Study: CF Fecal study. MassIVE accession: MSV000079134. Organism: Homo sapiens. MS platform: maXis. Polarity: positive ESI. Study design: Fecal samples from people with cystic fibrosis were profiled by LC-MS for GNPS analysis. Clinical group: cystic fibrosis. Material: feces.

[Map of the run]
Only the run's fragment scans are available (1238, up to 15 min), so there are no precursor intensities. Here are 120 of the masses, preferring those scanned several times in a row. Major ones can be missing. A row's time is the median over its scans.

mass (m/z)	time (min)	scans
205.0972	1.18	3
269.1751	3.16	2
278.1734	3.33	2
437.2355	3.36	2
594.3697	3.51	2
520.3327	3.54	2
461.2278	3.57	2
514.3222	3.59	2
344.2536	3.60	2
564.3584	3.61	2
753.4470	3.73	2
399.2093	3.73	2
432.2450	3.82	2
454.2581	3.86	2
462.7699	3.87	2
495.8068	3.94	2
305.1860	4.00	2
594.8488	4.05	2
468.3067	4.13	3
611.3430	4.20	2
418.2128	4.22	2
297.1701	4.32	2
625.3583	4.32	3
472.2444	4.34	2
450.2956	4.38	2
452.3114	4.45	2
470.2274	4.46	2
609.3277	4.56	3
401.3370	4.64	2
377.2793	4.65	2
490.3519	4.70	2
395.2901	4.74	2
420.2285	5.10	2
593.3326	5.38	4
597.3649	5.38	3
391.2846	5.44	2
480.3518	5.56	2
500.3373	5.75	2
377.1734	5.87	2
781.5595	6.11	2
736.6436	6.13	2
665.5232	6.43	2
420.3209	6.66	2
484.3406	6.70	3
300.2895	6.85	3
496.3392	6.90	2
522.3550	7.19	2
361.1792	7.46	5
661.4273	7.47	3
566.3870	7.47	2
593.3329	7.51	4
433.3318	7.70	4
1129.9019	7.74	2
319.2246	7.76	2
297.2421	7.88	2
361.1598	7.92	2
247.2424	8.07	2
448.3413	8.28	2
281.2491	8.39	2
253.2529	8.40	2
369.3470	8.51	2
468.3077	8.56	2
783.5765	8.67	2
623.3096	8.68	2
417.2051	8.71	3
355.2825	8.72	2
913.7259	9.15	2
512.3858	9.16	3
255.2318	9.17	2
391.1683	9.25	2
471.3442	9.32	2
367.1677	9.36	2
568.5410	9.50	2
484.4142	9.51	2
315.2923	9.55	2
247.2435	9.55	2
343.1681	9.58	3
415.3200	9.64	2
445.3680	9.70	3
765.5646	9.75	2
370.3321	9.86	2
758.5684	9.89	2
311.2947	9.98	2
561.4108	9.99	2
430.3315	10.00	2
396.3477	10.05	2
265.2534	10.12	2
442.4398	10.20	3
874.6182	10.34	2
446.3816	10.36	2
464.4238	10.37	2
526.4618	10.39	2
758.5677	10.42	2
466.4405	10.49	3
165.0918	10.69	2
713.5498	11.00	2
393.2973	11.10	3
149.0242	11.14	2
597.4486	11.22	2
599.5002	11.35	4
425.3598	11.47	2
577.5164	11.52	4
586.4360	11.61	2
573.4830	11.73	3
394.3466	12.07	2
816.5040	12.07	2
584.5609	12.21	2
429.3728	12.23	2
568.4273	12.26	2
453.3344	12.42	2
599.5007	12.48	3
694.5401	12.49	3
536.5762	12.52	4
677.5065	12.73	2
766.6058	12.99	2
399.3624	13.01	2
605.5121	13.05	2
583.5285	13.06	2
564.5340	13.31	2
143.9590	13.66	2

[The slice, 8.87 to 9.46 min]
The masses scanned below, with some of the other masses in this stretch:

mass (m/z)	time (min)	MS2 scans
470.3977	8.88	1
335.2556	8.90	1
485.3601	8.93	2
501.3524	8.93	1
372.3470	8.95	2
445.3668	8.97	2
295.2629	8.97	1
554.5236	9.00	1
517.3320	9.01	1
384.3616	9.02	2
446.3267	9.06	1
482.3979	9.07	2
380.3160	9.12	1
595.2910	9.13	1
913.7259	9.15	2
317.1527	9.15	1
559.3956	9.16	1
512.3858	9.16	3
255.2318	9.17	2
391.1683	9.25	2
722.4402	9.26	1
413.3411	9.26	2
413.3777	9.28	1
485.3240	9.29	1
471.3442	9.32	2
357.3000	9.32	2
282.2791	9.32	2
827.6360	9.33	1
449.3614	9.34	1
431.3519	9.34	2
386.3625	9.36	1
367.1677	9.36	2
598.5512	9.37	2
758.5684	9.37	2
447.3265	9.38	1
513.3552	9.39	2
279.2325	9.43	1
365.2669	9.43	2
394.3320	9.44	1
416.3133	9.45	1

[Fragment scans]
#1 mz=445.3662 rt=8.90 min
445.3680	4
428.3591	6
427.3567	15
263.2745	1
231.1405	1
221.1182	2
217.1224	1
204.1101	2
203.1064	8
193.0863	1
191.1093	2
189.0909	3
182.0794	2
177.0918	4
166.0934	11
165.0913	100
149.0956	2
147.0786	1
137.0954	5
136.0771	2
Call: The ion is C29H49O3+. (p = 0.99). Class: Prenol lipids.
Fragment ions: m/z 137.0954 C9H13O+; m/z 165.0913 C10H13O2+; m/z 203.1064 C13H15O2+; m/z 427.3567 C29H47O2+; m/z 445.3680 C29H49O3+ precursor
Possible structures for C29H48O3 [M+H]+ (probability): Cc1c(C)c2c(c(C)c1O)CC(=O)C(C)(CCCC(C)CCCC(C)CCCC(C)C)O2 (21%); Cc1c(C)c2c(c(C)c1O)CCC(C=O)(CCCC(C)CCCC(C)CCCC(C)C)O2 (in silico) (3%); not listed (76%)

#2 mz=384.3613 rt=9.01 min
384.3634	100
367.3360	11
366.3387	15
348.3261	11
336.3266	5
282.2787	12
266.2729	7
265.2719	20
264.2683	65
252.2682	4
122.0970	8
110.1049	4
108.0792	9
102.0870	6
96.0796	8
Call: Ion formula probably C27H46N+. A better scan would help confirm this. (p = 0.61).
Fragment ions: m/z 122.0970 C8H12N+; m/z 252.2682 C17H34N+; m/z 264.2683 C18H34N+; m/z 367.3360 C27H43+; m/z 384.3634 C27H46N+ precursor

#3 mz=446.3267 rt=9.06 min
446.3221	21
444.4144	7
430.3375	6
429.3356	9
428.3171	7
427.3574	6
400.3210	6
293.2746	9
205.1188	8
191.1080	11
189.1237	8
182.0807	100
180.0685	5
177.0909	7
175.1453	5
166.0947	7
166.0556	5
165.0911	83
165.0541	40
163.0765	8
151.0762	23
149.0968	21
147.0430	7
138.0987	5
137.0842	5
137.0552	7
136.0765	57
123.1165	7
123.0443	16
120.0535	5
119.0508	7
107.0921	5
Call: The ion is C27H44NO4+. (p = 1.00).
Fragment ions: m/z 123.0443 C7H7O2+; m/z 123.1165 C9H15+; m/z 136.0765 C8H10NO+; m/z 149.0968 C10H13O+; m/z 151.0762 C9H11O2+; m/z 165.0541 C9H9O3+; m/z 165.0911 C10H13O2+; m/z 177.0909 C11H13O2+; m/z 182.0807 C9H12NO3+; m/z 400.3210 C26H42NO2+; m/z 428.3171 C27H42NO3+; m/z 446.3221 C27H44NO4+ precursor

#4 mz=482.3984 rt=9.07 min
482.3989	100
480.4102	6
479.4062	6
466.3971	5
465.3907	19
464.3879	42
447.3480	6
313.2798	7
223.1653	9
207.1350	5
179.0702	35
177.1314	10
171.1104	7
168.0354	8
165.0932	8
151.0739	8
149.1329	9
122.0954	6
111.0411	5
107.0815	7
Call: Ion formula probably C32H52NO2+. A better scan would help confirm this.

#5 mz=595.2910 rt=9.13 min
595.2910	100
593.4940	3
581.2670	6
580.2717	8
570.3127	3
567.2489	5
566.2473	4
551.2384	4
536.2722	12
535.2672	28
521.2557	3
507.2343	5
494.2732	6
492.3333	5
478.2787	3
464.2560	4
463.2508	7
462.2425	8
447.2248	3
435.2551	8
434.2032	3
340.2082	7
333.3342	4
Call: Precursor loses C2H4O2 to 535.2672, C5H8O4 to 463.2508.

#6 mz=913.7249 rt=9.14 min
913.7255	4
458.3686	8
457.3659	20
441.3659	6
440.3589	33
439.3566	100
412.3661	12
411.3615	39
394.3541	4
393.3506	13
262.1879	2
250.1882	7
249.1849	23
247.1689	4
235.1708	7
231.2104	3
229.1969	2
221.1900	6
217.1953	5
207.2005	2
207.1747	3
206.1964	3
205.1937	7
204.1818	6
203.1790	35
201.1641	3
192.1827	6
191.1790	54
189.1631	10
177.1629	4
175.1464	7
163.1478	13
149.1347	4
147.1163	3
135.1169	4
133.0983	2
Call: The ion is C60H97O6+. (p = 0.96).
Fragment ions: m/z 135.1169 C10H15+; m/z 163.1478 C12H19+; m/z 189.1631 C14H21+; m/z 191.1790 C14H23+; m/z 203.1790 C15H23+; m/z 217.1953 C16H25+; m/z 221.1900 C15H25O+; m/z 249.1849 C16H25O2+; m/z 393.3506 C29H45+; m/z 411.3615 C29H47O+; m/z 439.3566 C30H47O2+; m/z 457.3659 C30H49O3+; m/z 913.7255 C60H97O6+ precursor

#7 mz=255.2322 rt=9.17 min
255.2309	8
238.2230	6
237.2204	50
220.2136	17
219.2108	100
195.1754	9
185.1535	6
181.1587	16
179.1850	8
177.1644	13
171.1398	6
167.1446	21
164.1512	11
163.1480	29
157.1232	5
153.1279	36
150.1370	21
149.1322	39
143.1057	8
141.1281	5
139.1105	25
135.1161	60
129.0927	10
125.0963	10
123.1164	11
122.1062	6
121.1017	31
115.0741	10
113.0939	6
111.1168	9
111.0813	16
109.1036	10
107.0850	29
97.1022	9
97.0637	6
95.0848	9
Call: The ion is C16H31O2+. (p = 1.00).
Fragment ions: m/z 95.0848 C7H11+; m/z 97.0637 C6H9O+; m/z 107.0850 C8H11+; m/z 111.0813 C7H11O+; m/z 111.1168 C8H15+; m/z 121.1017 C9H13+; m/z 123.1164 C9H15+; m/z 125.0963 C8H13O+; m/z 135.1161 C10H15+; m/z 141.1281 C9H17O+; m/z 143.1057 C8H15O2+; m/z 153.1279 C10H17O+; m/z 157.1232 C9H17O2+; m/z 177.1644 C13H21+; m/z 181.1587 C12H21O+; m/z 185.1535 C11H21O2+; m/z 219.2108 C16H27+; m/z 237.2204 C16H29O+; m/z 255.2309 C16H31O2+ precursor

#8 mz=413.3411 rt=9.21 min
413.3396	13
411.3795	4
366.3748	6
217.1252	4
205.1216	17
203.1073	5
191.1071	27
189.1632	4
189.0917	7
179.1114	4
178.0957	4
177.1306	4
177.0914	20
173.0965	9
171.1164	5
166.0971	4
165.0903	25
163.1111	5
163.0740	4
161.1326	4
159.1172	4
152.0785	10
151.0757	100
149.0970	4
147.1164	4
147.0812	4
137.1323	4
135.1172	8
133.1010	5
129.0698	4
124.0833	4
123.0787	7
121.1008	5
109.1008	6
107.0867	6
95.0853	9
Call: Tentatively CC(C)=CCCC(C)CCCC(C)=CCCC1(C)CCc2cc(O)c(C)c(C)c2O1 or a related isomer (C28H44O2, [M+H]+). (p = 0.52). Class: Prenol lipids.
Fragment ions: m/z 95.0853 C7H11+; m/z 109.1008 C8H13+; m/z 121.1008 C9H13+; m/z 129.0698 C10H9+; m/z 133.1010 C10H13+; m/z 135.1172 C10H15+; m/z 137.1323 C10H17+; m/z 147.0812 C10H11O+; m/z 147.1164 C11H15+; m/z 151.0757 C9H11O2+; m/z 163.1111 C11H15O+; m/z 165.0903 C10H13O2+; m/z 171.1164 C13H15+; m/z 173.0965 C12H13O+; m/z 177.0914 C11H13O2+; m/z 189.0917 C12H13O2+; m/z 191.1071 C12H15O2+; m/z 203.1073 C13H15O2+; m/z 205.1216 C13H17O2+; m/z 413.3396 C28H45O2+ precursor
Possible structures for C28H44O2 [M+H]+ (probability): CC(C)=CCCC(C)CCCC(C)=CCCC1(C)CCc2cc(O)c(C)c(C)c2O1 (37%); CC(=CCCC1(C)CCc2c(C)c(O)cc(C)c2O1)CCC=C(C)CCCC(C)C (20%); C=CC(C(C)CCC=C(C)CCCC(C)C)C1(C)CCc2c(C)c(O)cc(C)c2O1 (3%); not listed (40%)

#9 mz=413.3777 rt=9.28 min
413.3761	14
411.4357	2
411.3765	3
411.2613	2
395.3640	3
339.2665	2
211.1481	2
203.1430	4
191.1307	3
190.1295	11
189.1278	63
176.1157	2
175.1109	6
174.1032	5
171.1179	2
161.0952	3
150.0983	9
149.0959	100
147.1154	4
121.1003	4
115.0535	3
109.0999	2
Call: The ion is C29H49O+. (p = 1.00). Class: Prenol lipids.
Fragment ions: m/z 121.1003 C9H13+; m/z 149.0959 C10H13O+; m/z 175.1109 C12H15O+; m/z 189.1278 C13H17O+; m/z 203.1430 C14H19O+; m/z 413.3761 C29H49O+ precursor

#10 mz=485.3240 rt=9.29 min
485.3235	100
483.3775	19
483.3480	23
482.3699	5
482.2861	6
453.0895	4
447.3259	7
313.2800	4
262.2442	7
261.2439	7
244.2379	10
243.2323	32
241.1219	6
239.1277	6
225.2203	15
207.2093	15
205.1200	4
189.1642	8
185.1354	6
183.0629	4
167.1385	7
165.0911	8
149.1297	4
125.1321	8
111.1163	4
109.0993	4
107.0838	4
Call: Small ions: 125.1321 C9H17+, 111.1163 C8H15+.

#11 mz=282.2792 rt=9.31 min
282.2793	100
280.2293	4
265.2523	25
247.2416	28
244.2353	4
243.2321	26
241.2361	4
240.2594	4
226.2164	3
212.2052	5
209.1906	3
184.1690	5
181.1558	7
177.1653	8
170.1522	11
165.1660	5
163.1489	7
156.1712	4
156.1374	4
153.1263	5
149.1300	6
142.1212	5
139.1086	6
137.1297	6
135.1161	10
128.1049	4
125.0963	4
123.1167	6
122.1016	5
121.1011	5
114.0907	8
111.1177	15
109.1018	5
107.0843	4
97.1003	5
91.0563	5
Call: Probably FA 18:1 amide, C18H35NO, as [M+H]+.

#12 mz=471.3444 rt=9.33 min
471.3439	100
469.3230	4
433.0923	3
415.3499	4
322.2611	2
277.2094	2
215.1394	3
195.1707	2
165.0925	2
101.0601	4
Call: The ion is C28H48NaO4+. Another ion of the same compound would help confirm this.

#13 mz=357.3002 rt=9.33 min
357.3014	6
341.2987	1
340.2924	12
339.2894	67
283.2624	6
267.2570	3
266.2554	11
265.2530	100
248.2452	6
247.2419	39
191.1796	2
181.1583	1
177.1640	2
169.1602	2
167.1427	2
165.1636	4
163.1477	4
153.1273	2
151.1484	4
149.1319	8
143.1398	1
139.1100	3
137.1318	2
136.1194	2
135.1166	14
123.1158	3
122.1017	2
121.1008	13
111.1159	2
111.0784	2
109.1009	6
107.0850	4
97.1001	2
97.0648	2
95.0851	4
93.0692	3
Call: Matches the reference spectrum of MG 18:1: C21H40O4, ion [M+H]+. Double-bond position and branching are not determined. Belongs to monoacylglycerol.
Fragment ions: m/z 93.0692 C7H9+; m/z 95.0851 C7H11+; m/z 97.0648 C6H9O+; m/z 97.1001 C7H13+; m/z 107.0850 C8H11+; m/z 109.1009 C8H13+; m/z 111.1159 C8H15+; m/z 121.1008 C9H13+; m/z 123.1158 C9H15+; m/z 135.1166 C10H15+; m/z 137.1318 C10H17+; m/z 149.1319 C11H17+; m/z 151.1484 C11H19+; m/z 153.1273 C10H17O+; m/z 163.1477 C12H19+; m/z 165.1636 C12H21+; m/z 167.1427 C11H19O+; m/z 177.1640 C13H21+; m/z 191.1796 C14H23+; m/z 247.2419 C18H31+; m/z 265.2530 C18H33O+; m/z 283.2624 C18H35O2+; m/z 339.2894 C21H39O3+; m/z 357.3014 C21H41O4+ precursor

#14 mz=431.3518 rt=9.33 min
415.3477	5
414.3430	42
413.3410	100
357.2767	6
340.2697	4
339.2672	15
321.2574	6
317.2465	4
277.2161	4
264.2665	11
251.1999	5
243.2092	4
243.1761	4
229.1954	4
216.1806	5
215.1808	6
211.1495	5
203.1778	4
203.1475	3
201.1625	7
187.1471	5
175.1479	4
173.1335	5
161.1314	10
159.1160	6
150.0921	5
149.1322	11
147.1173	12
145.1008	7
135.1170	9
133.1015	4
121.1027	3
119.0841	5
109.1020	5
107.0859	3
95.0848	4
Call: Ion formula probably C28H47O3+. (p = 0.59).
Fragment ions: m/z 109.1020 C8H13+; m/z 135.1170 C10H15+; m/z 145.1008 C11H13+; m/z 147.1173 C11H15+; m/z 149.1322 C11H17+; m/z 159.1160 C12H15+; m/z 161.1314 C12H17+; m/z 175.1479 C13H19+; m/z 187.1471 C14H19+; m/z 201.1625 C15H21+; m/z 229.1954 C17H25+; m/z 243.2092 C18H27+; m/z 251.1999 C16H27O2+; m/z 277.2161 C18H29O2+; m/z 317.2465 C21H33O2+; m/z 357.2767 C24H37O2+; m/z 413.3410 C28H45O2+
Possible structures for C28H48O4 [M+H-H2O]+ (probability): CC(C)COC(=O)CCC(C)C1CCC2C3CCC4CC(O)CCC4(C)C3CC(O)C12C (4%); CCCCOC(=O)CCC(C)C1CCC2C3CCC4CC(O)CCC4(C)C3CC(O)C12C (4%); CC(CCC(=O)OC(C)(C)C)C1CCC2C3C(O)CC4CCCCC4(C)C3CC(O)C12C (3%); CCC(C)OC(=O)CCC(C)C1CCC2C3CCC4CC(O)CCC4(C)C3CC(O)C12C (3%); not listed (86%)

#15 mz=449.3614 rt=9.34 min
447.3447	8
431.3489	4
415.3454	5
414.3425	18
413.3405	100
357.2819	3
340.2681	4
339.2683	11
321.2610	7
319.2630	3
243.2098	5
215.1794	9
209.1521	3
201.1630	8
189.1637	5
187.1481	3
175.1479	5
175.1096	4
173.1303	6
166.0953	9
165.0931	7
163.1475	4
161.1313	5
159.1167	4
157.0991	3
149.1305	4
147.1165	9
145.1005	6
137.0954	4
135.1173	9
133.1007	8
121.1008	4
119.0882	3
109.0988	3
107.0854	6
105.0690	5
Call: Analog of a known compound (CC(CCC(=O)O)C1CCC2C3CCC4C(O)C(O)CCC4(C)C3CCC12C); mass difference +56.0626, +C4H8. Formula C28H48O4, [M+H]+. Treat the relationship as a lead only.
Fragment ions: m/z 105.0690 C8H9+; m/z 107.0854 C8H11+; m/z 121.1008 C9H13+; m/z 133.1007 C10H13+; m/z 135.1173 C10H15+; m/z 147.1165 C11H15+; m/z 159.1167 C12H15+; m/z 163.1475 C12H19+; m/z 175.1479 C13H19+; m/z 187.1481 C14H19+; m/z 189.1637 C14H21+; m/z 201.1630 C15H21+; m/z 215.1794 C16H23+; m/z 243.2098 C18H27+; m/z 413.3405 C28H45O2+

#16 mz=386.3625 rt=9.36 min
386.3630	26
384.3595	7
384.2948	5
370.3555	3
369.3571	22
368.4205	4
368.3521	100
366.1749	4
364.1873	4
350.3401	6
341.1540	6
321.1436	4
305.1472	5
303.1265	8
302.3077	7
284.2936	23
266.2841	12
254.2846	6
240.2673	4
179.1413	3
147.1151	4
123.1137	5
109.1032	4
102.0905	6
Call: Candidate ion formulas, none certain: C23H48NO3+, score 0.96. Top candidate: [M+H]+ of C23H47NO3. Assuming C23H48NO3+: fragment formulas: 368.3521 C23H46NO2+, 350.3401 C23H44NO+, 284.2936 C18H38NO+, 266.2841 C18H36N+, 254.2846 C17H36N+, 240.2673 C16H34N+, 102.0905 C5H12NO+. Precursor loses H2O to 368.3521.

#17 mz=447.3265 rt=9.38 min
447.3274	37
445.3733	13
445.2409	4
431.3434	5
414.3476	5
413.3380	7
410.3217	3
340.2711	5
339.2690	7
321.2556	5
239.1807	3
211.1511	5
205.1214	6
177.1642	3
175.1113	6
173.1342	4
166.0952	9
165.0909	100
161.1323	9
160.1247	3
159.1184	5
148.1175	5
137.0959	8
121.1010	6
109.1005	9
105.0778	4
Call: Candidate ion formulas, none certain: C31H43O2+, score 0.58. Assuming C31H43O2+: assigned ions: 339.2690 C24H35O+, 321.2556 C24H33+, 205.1214 C13H17O2+, 175.1113 C12H15O+, 165.0909 C10H13O2+, 161.1323 C12H17+, 137.0959 C9H13O+, 121.1010 C9H13+, 109.1005 C8H13+.

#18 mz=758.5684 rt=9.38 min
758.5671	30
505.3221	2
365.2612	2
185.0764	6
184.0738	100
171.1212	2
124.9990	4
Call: phosphatidylcholine; PC 34:2; C42H80NO8P; [M+H]+.
Fragment ions: m/z 184.0738 C5H15NO4P+; m/z 758.5671 C42H81NO8P+ precursor

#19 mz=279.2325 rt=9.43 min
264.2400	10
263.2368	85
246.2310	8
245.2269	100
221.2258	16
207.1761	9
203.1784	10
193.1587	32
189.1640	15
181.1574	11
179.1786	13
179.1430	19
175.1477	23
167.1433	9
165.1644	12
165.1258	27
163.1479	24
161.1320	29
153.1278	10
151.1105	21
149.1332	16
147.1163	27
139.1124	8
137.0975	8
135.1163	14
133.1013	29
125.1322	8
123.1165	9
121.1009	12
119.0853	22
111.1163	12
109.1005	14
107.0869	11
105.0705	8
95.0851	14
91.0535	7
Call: The ion is C18H31O2+. (p = 1.00).
Fragment ions: m/z 91.0535 C7H7+; m/z 95.0851 C7H11+; m/z 105.0705 C8H9+; m/z 109.1005 C8H13+; m/z 111.1163 C8H15+; m/z 119.0853 C9H11+; m/z 121.1009 C9H13+; m/z 123.1165 C9H15+; m/z 125.1322 C9H17+; m/z 133.1013 C10H13+; m/z 135.1163 C10H15+; m/z 139.1124 C9H15O+; m/z 147.1163 C11H15+; m/z 149.1332 C11H17+; m/z 153.1278 C10H17O+; m/z 161.1320 C12H17+; m/z 163.1479 C12H19+; m/z 165.1644 C12H21+; m/z 167.1433 C11H19O+; m/z 175.1477 C13H19+; m/z 179.1430 C12H19O+; m/z 179.1786 C13H23+; m/z 189.1640 C14H21+; m/z 193.1587 C13H21O+; m/z 203.1784 C15H23+; m/z 221.2258 C16H29+

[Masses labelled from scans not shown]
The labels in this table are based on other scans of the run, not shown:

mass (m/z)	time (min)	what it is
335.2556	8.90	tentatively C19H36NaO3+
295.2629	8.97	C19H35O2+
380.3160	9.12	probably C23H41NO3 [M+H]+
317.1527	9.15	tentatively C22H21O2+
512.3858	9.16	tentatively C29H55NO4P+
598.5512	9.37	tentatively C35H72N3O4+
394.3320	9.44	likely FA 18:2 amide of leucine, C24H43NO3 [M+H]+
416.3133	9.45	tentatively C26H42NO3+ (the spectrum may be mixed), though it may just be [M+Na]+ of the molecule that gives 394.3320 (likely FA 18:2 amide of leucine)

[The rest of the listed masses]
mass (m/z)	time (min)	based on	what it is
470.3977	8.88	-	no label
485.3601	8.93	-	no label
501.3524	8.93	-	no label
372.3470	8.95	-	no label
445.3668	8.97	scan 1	C29H49O3+
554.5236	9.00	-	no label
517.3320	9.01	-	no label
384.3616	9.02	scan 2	tentatively C27H46N+
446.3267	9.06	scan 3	C27H44NO4+
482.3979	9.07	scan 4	tentatively C32H52NO2+
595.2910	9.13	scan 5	no label
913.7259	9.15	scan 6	C60H97O6+
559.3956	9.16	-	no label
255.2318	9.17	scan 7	C16H31O2+
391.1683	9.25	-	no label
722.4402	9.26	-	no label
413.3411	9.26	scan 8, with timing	tentatively CC(C)=CCCC(C)CCCC(C)=CCCC1(C)CCc2cc(O)c(C)c(C)c2O1 or an isomer, C28H44O2 [M+H]+, though it may just be [M+H-2H2O]+ of the molecule that gives 449.3614 (C28H48O4)
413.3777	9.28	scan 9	C29H49O+
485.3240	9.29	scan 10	no label
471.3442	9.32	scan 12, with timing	probably [M+Na]+ of the molecule that gives 449.3614 (C28H48O4)
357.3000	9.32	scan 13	putatively MG 18:1, C21H40O4 [M+H]+
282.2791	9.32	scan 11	likely FA 18:1 amide, C18H35NO [M+H]+, usually a lab contaminant
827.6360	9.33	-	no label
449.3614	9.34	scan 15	probably C28H48O4 [M+H]+
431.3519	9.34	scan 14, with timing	probably [M+H-H2O]+ of the molecule that gives 449.3614 (C28H48O4)
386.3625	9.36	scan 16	no label
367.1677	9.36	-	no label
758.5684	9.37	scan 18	PC 34:2, C42H80NO8P [M+H]+
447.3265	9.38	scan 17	no label
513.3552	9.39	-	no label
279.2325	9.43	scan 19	C18H31O2+
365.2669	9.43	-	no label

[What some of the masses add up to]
- At 9.34 min, 3 masses probably come from one molecule, C28H48O4: 449.3614 [M+H]+, 471.3442 [M+Na]+ and 431.3519 [M+H-H2O]+.